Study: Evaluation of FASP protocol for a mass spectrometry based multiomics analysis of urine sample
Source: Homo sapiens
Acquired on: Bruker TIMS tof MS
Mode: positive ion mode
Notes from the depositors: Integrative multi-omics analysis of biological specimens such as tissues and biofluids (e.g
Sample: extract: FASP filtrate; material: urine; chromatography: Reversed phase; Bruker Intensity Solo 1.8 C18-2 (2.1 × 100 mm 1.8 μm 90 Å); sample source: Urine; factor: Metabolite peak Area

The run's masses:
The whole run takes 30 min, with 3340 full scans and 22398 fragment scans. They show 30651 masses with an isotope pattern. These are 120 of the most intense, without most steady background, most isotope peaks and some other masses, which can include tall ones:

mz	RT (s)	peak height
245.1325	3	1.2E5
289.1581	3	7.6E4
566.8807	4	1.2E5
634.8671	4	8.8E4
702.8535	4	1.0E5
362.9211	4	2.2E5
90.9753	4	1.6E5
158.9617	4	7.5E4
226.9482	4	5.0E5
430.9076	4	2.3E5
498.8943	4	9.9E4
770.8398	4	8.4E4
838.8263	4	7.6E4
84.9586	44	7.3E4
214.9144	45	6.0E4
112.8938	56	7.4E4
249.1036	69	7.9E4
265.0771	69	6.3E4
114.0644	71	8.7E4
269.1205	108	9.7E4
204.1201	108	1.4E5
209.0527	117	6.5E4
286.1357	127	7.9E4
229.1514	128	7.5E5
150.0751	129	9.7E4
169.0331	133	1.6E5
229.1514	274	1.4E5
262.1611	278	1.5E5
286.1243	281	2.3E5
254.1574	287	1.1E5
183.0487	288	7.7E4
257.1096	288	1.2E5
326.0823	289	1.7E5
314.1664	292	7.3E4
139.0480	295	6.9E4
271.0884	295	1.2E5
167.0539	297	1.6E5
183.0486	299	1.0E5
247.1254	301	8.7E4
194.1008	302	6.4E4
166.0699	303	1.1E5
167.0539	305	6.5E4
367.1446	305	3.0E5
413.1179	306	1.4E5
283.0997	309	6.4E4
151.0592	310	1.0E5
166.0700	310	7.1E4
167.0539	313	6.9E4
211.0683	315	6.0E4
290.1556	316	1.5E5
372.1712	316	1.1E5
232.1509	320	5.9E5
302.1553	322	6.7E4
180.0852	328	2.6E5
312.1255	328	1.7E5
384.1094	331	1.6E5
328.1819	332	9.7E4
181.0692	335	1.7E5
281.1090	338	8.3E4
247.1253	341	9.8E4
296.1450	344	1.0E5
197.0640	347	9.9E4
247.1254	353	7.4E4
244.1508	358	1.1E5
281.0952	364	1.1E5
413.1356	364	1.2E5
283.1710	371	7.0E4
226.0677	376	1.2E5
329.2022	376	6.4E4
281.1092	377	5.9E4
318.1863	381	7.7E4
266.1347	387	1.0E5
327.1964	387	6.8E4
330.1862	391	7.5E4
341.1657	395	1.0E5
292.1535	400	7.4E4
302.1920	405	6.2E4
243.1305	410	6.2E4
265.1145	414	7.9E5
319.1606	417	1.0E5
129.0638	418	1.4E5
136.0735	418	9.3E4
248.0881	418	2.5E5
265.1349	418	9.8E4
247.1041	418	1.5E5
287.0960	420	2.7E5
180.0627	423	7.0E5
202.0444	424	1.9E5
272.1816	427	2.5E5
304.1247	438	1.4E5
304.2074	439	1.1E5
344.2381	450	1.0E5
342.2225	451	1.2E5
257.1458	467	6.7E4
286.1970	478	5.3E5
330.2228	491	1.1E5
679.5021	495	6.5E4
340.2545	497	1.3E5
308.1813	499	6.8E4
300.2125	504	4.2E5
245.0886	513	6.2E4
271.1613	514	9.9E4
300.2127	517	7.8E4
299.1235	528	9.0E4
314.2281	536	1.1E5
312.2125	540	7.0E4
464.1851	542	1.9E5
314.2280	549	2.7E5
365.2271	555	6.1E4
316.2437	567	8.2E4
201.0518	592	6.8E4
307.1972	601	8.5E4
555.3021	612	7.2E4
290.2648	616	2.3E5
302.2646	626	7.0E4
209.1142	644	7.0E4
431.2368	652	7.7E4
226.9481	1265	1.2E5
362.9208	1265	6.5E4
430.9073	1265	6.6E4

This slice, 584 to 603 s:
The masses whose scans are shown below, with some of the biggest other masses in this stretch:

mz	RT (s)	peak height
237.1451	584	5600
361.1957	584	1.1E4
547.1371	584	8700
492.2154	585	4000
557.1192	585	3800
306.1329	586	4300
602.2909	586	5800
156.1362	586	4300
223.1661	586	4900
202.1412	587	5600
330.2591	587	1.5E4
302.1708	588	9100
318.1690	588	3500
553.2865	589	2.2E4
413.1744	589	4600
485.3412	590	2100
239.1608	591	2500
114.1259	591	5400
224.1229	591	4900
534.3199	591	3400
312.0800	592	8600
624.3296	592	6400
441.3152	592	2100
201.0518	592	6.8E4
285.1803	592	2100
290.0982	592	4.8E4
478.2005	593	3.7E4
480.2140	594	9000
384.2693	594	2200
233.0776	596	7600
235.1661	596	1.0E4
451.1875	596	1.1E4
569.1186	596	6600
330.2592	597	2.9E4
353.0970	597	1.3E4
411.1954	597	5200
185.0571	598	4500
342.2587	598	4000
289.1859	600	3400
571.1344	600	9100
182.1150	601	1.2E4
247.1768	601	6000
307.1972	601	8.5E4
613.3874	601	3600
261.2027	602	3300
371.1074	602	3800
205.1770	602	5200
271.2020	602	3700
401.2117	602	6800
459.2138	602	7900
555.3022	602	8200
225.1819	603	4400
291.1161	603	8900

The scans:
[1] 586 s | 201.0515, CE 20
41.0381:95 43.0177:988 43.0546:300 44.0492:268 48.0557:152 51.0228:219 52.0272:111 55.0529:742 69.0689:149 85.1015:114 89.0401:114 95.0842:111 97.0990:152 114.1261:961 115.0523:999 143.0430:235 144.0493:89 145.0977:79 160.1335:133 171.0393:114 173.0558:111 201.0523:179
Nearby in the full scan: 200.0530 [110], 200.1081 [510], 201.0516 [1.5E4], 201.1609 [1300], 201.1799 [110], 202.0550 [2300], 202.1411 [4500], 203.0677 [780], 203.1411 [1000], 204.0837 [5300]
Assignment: Ion formula C12H9O3+; adduct and structure open. A better scan would help confirm this.

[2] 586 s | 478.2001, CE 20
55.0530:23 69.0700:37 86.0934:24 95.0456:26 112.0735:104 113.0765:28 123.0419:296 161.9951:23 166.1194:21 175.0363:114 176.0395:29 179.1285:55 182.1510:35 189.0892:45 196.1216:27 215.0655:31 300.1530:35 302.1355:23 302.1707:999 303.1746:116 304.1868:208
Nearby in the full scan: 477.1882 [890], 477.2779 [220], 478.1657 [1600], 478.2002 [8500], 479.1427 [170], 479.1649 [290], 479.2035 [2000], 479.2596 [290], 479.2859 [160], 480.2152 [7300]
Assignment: Ion formula probably C24H32NO9+. (p = 0.58).
Fragment ions:
  112.0735 = C6H10NO+
  123.0419 = C7H7O2+
  175.0363 = C10H7O3+
  179.1285 = C8H19O4+
  189.0892 = C12H13O2+

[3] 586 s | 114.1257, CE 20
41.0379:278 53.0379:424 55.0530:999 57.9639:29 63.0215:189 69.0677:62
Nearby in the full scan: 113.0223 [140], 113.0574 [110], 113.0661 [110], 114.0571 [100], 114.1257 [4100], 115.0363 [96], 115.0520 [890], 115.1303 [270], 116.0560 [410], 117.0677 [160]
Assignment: Ion formula probably C7H16N+. (p = 0.69). Likely class: Organonitrogen compounds.
Fragment ions:
  41.0379 = C3H5+ loss of C4H11N
  53.0379 = C4H5+
  55.0530 = C4H7+ loss of C3H9N
  69.0677 = C5H9+ loss of C2H7N

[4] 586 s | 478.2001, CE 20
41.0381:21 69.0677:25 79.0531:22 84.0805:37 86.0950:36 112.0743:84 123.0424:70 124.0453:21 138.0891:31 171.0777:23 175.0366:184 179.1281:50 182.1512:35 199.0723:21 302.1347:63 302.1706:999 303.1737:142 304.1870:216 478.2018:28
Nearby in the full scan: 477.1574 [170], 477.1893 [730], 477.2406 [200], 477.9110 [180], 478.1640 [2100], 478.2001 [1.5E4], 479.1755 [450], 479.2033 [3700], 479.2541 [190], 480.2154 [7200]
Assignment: Ion formula probably C24H32NO9+. (p = 0.58).
Fragment ions:
  112.0743 = C6H10NO+
  123.0424 = C7H7O2+
  175.0366 = C10H7O3+
  179.1281 = C8H19O4+
  304.1870 = C18H26NO3+
  478.2018 = C24H32NO9+ precursor

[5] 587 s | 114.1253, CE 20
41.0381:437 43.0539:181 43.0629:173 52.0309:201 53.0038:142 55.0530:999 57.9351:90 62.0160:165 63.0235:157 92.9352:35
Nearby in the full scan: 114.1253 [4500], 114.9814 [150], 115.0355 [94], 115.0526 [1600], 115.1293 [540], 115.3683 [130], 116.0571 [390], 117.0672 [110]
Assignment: Losses from the precursor: C3H9N to 55.0530. Low-mass fragments fit 55.0530 C4H7+, 41.0381 C3H5+.

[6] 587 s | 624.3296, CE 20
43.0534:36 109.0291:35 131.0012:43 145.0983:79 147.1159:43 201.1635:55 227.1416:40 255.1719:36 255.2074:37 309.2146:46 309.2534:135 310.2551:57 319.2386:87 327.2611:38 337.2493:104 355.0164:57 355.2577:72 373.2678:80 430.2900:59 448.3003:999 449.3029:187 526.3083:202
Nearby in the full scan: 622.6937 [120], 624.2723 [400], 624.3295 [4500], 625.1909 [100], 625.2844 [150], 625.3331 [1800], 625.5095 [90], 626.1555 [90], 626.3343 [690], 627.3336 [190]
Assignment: C32H50NO11+; most likely C32H49NO11 as [M+H]+. No structure assigned. (p = 0.85). Likely class: Steroids and steroid derivatives. A better scan would help confirm this.
Fragment ions:
  147.1159 = C11H15+
  201.1635 = C15H21+
  227.1416 = C16H19O+
  309.2534 = C23H33+
  319.2386 = C24H31+
  337.2493 = C24H33O+
  355.2577 = C24H35O2+
  373.2678 = C24H37O3+
  448.3003 = C26H42NO5+
  526.3083 = C31H44NO6+
Ranked candidates for C32H49NO11 [M+H]+:
  10% CC(CCC(=O)NCC(=O)O)C1CCC2C3CCC4CC(OC(=O)C(O)C(O)C(O)C(O)C=O)CCC4(C)C3CC(=O)C12C (in silico)
  3% CC(CCC(=O)NCC(=O)O)C1CCC2C3CCC4CC(OC5OC(C(=O)O)C(O)C(O)C5O)CCC4(C)C3CC(=O)C12C (in silico)
  87% none of these

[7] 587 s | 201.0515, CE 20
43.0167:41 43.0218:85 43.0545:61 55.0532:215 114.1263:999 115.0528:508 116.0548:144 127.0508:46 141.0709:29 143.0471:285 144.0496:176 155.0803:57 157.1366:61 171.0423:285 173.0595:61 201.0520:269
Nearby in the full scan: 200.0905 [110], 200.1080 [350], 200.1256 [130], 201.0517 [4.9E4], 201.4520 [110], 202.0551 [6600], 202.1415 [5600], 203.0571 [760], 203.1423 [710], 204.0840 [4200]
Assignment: Ion formula C12H9O3+; adduct and structure open. A better scan would help confirm this.

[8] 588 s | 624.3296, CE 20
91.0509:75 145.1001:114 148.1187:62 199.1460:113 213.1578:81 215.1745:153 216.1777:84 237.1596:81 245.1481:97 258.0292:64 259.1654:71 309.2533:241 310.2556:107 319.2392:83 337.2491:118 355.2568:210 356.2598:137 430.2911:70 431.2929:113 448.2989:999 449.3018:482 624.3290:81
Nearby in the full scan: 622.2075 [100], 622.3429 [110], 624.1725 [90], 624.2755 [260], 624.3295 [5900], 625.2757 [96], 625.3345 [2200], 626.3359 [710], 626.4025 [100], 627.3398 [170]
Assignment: C32H50NO11+; most likely C32H49NO11 as [M+H]+. No structure assigned. (p = 0.85). Likely class: Steroids and steroid derivatives. A better scan would help confirm this.
Fragment ions:
  145.1001 = C11H13+
  199.1460 = C15H19+
  259.1654 = C17H23O2+
  309.2533 = C23H33+
  319.2392 = C24H31+
  337.2491 = C24H33O+
  356.2598 = C23H34NO2+
  430.2911 = C26H40NO4+
  431.2929 = C30H39O2+
  448.2989 = C26H42NO5+
  624.3290 = C32H50NO11+ precursor
Ranked candidates for C32H49NO11 [M+H]+:
  10% CC(CCC(=O)NCC(=O)O)C1CCC2C3CCC4CC(OC(=O)C(O)C(O)C(O)C(O)C=O)CCC4(C)C3CC(=O)C12C (in silico)
  3% CC(CCC(=O)NCC(=O)O)C1CCC2C3CCC4CC(OC5OC(C(=O)O)C(O)C(O)C5O)CCC4(C)C3CC(=O)C12C (in silico)
  87% none of these

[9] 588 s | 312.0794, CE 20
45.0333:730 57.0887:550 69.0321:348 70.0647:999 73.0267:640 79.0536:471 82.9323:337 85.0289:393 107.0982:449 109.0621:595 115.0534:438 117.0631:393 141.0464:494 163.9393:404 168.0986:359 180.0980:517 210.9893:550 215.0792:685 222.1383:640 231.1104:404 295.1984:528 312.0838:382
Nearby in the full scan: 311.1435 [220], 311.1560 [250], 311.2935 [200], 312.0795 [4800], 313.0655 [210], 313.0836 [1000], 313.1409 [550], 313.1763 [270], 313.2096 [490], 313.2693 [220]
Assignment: Ion formula C15H15NNaO5+; adduct and structure open. This ion alone may not settle the call.

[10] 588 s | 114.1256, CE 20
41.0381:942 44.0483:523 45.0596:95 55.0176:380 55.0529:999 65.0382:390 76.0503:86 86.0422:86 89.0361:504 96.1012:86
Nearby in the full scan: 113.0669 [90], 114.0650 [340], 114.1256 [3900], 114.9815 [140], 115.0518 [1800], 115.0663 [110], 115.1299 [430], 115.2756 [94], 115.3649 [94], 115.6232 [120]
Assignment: C7H16N+; most likely C7H15N as [M+H]+. No structure assigned. A better scan would help confirm this. (p = 0.87).
Fragment ions:
  41.0381 = C3H5+ loss of C4H11N
  44.0483 = C2H6N+ loss of C5H10
  55.0529 = C4H7+ loss of C3H9N

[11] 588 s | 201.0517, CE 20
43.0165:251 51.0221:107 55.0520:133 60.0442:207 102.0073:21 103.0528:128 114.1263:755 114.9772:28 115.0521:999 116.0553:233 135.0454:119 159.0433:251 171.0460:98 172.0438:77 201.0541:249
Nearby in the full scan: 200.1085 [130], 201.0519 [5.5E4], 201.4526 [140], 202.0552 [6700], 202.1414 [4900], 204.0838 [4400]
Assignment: Ion formula C12H9O3+; adduct and structure open. A better scan would help confirm this. (p = 0.93).
Fragment ions:
  43.0165 = C2H3O+
  51.0221 = C4H3+
  103.0528 = C8H7+ loss of C4H2O3
  115.0521 = C9H7+ loss of C3H2O3
  159.0433 = C10H7O2+ loss of C2H2O
  201.0541 = C12H9O3+ precursor

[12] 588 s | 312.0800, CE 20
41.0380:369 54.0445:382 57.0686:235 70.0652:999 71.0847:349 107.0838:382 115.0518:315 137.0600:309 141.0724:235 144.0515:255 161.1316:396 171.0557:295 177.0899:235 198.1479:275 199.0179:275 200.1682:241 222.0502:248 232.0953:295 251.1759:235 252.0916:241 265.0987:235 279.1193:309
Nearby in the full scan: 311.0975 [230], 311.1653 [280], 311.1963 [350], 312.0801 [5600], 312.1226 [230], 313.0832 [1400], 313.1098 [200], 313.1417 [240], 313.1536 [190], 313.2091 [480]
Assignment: C15H15NNaO5+; most likely C15H15NO5 as [M+Na]+. No structure assigned. This ion alone may not settle the call. (p = 0.90).
Fragment ions:
  41.0380 = C3H5+
  57.0686 = C4H9+
  70.0652 = C4H8N+
  71.0847 = C5H11+
  137.0600 = C8H9O2+
  177.0899 = C11H13O2+
  222.0502 = C12H9NNaO2+ loss of C3H6O3

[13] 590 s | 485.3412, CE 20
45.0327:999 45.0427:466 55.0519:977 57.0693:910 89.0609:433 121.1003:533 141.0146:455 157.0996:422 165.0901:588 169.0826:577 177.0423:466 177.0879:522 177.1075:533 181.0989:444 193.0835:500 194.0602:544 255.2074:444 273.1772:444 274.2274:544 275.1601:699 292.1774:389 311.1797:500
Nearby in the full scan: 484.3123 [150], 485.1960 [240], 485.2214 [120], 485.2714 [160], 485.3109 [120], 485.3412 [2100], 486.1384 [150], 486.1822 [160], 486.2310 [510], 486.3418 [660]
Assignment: Low-mass fragments fit 89.0609 C4H9O2+, 57.0693 C4H9+, 45.0327 C2H5O+. Often a marker: 89.0609 (polyethylene glycol unit); isomers are possible.

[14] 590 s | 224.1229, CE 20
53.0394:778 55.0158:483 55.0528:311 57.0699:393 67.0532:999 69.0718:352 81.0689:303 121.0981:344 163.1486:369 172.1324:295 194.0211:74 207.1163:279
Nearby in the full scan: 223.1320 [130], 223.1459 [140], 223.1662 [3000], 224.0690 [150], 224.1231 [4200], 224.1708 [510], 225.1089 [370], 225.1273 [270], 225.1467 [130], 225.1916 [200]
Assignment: Low-mass fragments fit 163.1486 C12H19+, 57.0699 C4H9+, 55.0528 C4H7+, 55.0158 C3H3O+, 53.0394 C4H5+.

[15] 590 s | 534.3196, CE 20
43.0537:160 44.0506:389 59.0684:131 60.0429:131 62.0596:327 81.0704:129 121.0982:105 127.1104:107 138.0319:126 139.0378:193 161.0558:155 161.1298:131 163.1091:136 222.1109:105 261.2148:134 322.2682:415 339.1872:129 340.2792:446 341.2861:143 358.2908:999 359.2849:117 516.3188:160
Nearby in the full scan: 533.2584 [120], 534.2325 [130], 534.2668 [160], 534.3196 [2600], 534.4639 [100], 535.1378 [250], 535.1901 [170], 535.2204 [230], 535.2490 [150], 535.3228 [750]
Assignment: Losses from the precursor: C6H8O6 to 358.2908. Low-mass fragments fit 81.0704 C6H9+, 62.0596 C2H8NO+, 60.0429 C2H6NO+, 44.0506 C2H6N+, 43.0537 C3H7+.

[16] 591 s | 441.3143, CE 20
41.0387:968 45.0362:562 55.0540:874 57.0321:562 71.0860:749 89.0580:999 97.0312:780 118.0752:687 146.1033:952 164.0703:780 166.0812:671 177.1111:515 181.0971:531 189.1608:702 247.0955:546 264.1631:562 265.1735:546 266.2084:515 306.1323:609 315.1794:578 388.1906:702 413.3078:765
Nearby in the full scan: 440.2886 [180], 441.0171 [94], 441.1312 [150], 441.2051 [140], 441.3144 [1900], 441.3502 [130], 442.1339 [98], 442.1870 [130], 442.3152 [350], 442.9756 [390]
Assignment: Low-mass fragments fit 89.0580 C4H9O2+, 71.0860 C5H11+, 57.0321 C3H5O+, 55.0540 C4H7+, 41.0387 C3H5+. Often a marker: 89.0580 (polyethylene glycol unit); isomers are possible.

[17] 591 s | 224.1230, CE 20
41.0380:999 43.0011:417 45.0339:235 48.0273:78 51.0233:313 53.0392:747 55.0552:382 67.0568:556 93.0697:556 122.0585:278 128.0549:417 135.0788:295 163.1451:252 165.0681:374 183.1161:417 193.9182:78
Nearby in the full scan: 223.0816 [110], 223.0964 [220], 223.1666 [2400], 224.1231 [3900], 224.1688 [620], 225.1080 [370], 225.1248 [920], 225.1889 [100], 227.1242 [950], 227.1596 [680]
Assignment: Low-mass fragments fit 55.0552 C4H7+, 53.0392 C4H5+, 51.0233 C4H3+, 45.0339 C2H5O+, 41.0380 C3H5+.

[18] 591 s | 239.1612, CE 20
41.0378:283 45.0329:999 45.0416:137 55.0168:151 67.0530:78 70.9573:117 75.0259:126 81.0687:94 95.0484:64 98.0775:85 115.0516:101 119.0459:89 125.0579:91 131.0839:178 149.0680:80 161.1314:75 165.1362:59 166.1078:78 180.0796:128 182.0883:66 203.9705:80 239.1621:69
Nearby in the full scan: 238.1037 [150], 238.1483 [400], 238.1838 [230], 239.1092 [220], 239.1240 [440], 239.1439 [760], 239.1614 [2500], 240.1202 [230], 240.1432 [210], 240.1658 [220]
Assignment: Ion formula probably C14H23O3+. A better scan would help confirm this. (p = 0.83).
Fragment ions:
  41.0378 = C3H5+
  45.0329 = C2H5O+
  55.0168 = C3H3O+
  67.0530 = C5H7+
  81.0687 = C6H9+
  95.0484 = C6H7O+
  125.0579 = C7H9O2+
  131.0839 = C10H11+
  161.1314 = C12H17+ loss of C2H6O3
  239.1621 = C14H23O3+ precursor

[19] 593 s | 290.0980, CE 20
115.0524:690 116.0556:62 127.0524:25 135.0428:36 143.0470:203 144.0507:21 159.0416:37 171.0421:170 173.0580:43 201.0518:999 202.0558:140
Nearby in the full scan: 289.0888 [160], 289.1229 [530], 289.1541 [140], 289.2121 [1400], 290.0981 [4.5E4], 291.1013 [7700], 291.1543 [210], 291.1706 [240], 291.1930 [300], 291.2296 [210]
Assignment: Comes out with scan 12, and the two masses fit one molecule, C15H15NO5, as [M+Na]+ there and [M+H]+ here. So this ion is probably C15H16NO5+.
Fragment ions:
  115.0524 = C9H7+
  143.0470 = C10H7O+
  171.0421 = C11H7O2+
  173.0580 = C11H9O2+
  201.0518 = C12H9O3+ loss of C3H7NO2

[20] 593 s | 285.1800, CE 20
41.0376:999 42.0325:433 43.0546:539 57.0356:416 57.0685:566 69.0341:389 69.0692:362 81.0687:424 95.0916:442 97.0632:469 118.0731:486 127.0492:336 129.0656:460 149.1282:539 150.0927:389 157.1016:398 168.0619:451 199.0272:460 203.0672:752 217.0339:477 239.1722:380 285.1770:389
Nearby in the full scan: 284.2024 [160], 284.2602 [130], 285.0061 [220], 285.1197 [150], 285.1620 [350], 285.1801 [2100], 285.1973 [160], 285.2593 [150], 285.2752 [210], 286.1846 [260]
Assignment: Ion formula probably C19H25O2+. A better scan would help confirm this. Some main peaks are unassigned, so the spectrum may be mixed.

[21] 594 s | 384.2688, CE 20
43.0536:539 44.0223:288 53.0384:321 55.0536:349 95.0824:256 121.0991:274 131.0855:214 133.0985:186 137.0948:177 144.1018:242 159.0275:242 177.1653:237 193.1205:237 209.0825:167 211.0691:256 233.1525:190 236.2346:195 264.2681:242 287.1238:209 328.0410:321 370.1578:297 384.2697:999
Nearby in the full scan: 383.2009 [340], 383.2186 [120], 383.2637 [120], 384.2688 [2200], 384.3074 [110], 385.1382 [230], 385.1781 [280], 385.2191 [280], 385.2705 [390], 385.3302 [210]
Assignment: Ion formula probably C21H38NO5+. A better scan would help confirm this. (p = 0.83).
Fragment ions:
  43.0536 = C3H7+
  53.0384 = C4H5+
  55.0536 = C4H7+
  121.0991 = C9H13+
  131.0855 = C10H11+
  137.0948 = C9H13O+
  144.1018 = C7H14NO2+
  159.0275 = C6H7O5+
  193.1205 = C12H17O2+
  236.2346 = C16H30N+
  264.2681 = C18H34N+
  384.2697 = C21H38NO5+ precursor

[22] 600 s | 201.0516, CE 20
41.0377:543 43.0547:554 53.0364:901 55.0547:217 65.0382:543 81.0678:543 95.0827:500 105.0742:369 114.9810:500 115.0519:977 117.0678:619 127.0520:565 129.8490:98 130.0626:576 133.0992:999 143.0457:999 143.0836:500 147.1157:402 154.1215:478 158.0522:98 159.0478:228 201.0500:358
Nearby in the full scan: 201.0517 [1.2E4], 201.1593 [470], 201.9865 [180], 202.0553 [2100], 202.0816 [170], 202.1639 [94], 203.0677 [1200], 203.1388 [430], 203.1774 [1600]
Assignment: Ion formula C12H9O3+; adduct and structure open. A better scan would help confirm this. Some main peaks are unassigned, so the spectrum may be mixed.

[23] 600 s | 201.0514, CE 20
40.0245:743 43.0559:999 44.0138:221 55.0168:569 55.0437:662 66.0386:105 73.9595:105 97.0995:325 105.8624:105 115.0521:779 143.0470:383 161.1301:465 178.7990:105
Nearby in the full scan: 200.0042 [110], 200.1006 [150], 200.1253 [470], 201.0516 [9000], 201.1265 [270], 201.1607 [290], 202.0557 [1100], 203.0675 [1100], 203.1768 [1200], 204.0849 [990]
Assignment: Ion formula C12H9O3+; adduct and structure open. A better scan would help confirm this. Some main peaks are unassigned, so the spectrum may be mixed.

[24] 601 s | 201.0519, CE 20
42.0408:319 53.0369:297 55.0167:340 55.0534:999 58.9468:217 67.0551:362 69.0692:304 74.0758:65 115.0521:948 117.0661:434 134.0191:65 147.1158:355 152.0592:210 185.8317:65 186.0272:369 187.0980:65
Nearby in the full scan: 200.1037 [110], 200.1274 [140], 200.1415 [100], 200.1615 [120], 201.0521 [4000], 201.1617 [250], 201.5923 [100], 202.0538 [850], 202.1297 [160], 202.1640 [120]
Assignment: Ion formula C12H9O3+; adduct and structure open. A better scan would help confirm this.

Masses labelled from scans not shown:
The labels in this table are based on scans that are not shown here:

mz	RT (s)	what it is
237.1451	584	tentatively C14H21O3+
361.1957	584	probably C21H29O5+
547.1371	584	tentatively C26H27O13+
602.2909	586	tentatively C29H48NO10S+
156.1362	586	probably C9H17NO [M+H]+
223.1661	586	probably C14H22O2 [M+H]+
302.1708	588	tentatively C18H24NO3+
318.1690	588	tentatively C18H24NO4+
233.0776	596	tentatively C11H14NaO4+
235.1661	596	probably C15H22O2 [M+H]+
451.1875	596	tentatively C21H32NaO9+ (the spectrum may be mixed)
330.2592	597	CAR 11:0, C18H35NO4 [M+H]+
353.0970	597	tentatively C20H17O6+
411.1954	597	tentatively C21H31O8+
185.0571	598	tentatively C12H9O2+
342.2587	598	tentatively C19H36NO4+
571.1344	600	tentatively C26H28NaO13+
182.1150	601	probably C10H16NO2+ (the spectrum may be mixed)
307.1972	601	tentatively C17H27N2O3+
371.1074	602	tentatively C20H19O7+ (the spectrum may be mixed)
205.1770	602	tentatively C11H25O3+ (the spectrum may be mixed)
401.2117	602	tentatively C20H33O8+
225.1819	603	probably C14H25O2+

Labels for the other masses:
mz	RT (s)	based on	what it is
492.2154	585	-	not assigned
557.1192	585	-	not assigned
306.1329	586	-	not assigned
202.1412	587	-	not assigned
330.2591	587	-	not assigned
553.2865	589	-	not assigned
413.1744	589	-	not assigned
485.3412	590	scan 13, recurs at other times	not assigned (perhaps background, or a peak's tail)
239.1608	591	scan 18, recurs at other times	tentatively C14H23O3+ (perhaps background, or a peak's tail)
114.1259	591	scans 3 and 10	probably C7H15N [M+H]+
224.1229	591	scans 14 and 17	not assigned
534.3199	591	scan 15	not assigned
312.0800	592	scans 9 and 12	probably C15H15NO5 [M+Na]+
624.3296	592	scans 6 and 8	probably C32H49NO11 [M+H]+
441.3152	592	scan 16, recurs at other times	not assigned (perhaps background, or a peak's tail)
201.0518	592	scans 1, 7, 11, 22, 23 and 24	probably C12H9O3+
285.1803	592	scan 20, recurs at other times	tentatively C19H25O2+ (the spectrum may be mixed) (perhaps background, or a peak's tail)
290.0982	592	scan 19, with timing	probably [M+H]+ of the molecule that gives 312.0800 (C15H15NO5)
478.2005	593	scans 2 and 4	tentatively C24H32NO9+
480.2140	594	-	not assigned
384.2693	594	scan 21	tentatively C21H38NO5+
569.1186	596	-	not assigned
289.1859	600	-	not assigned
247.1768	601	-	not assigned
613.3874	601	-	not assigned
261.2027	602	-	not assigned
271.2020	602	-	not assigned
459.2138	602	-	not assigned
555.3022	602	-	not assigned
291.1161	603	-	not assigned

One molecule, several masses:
- At 592 s, 2 masses probably come from one molecule, C15H15NO5: 312.0800 [M+Na]+ and 290.0982 [M+H]+.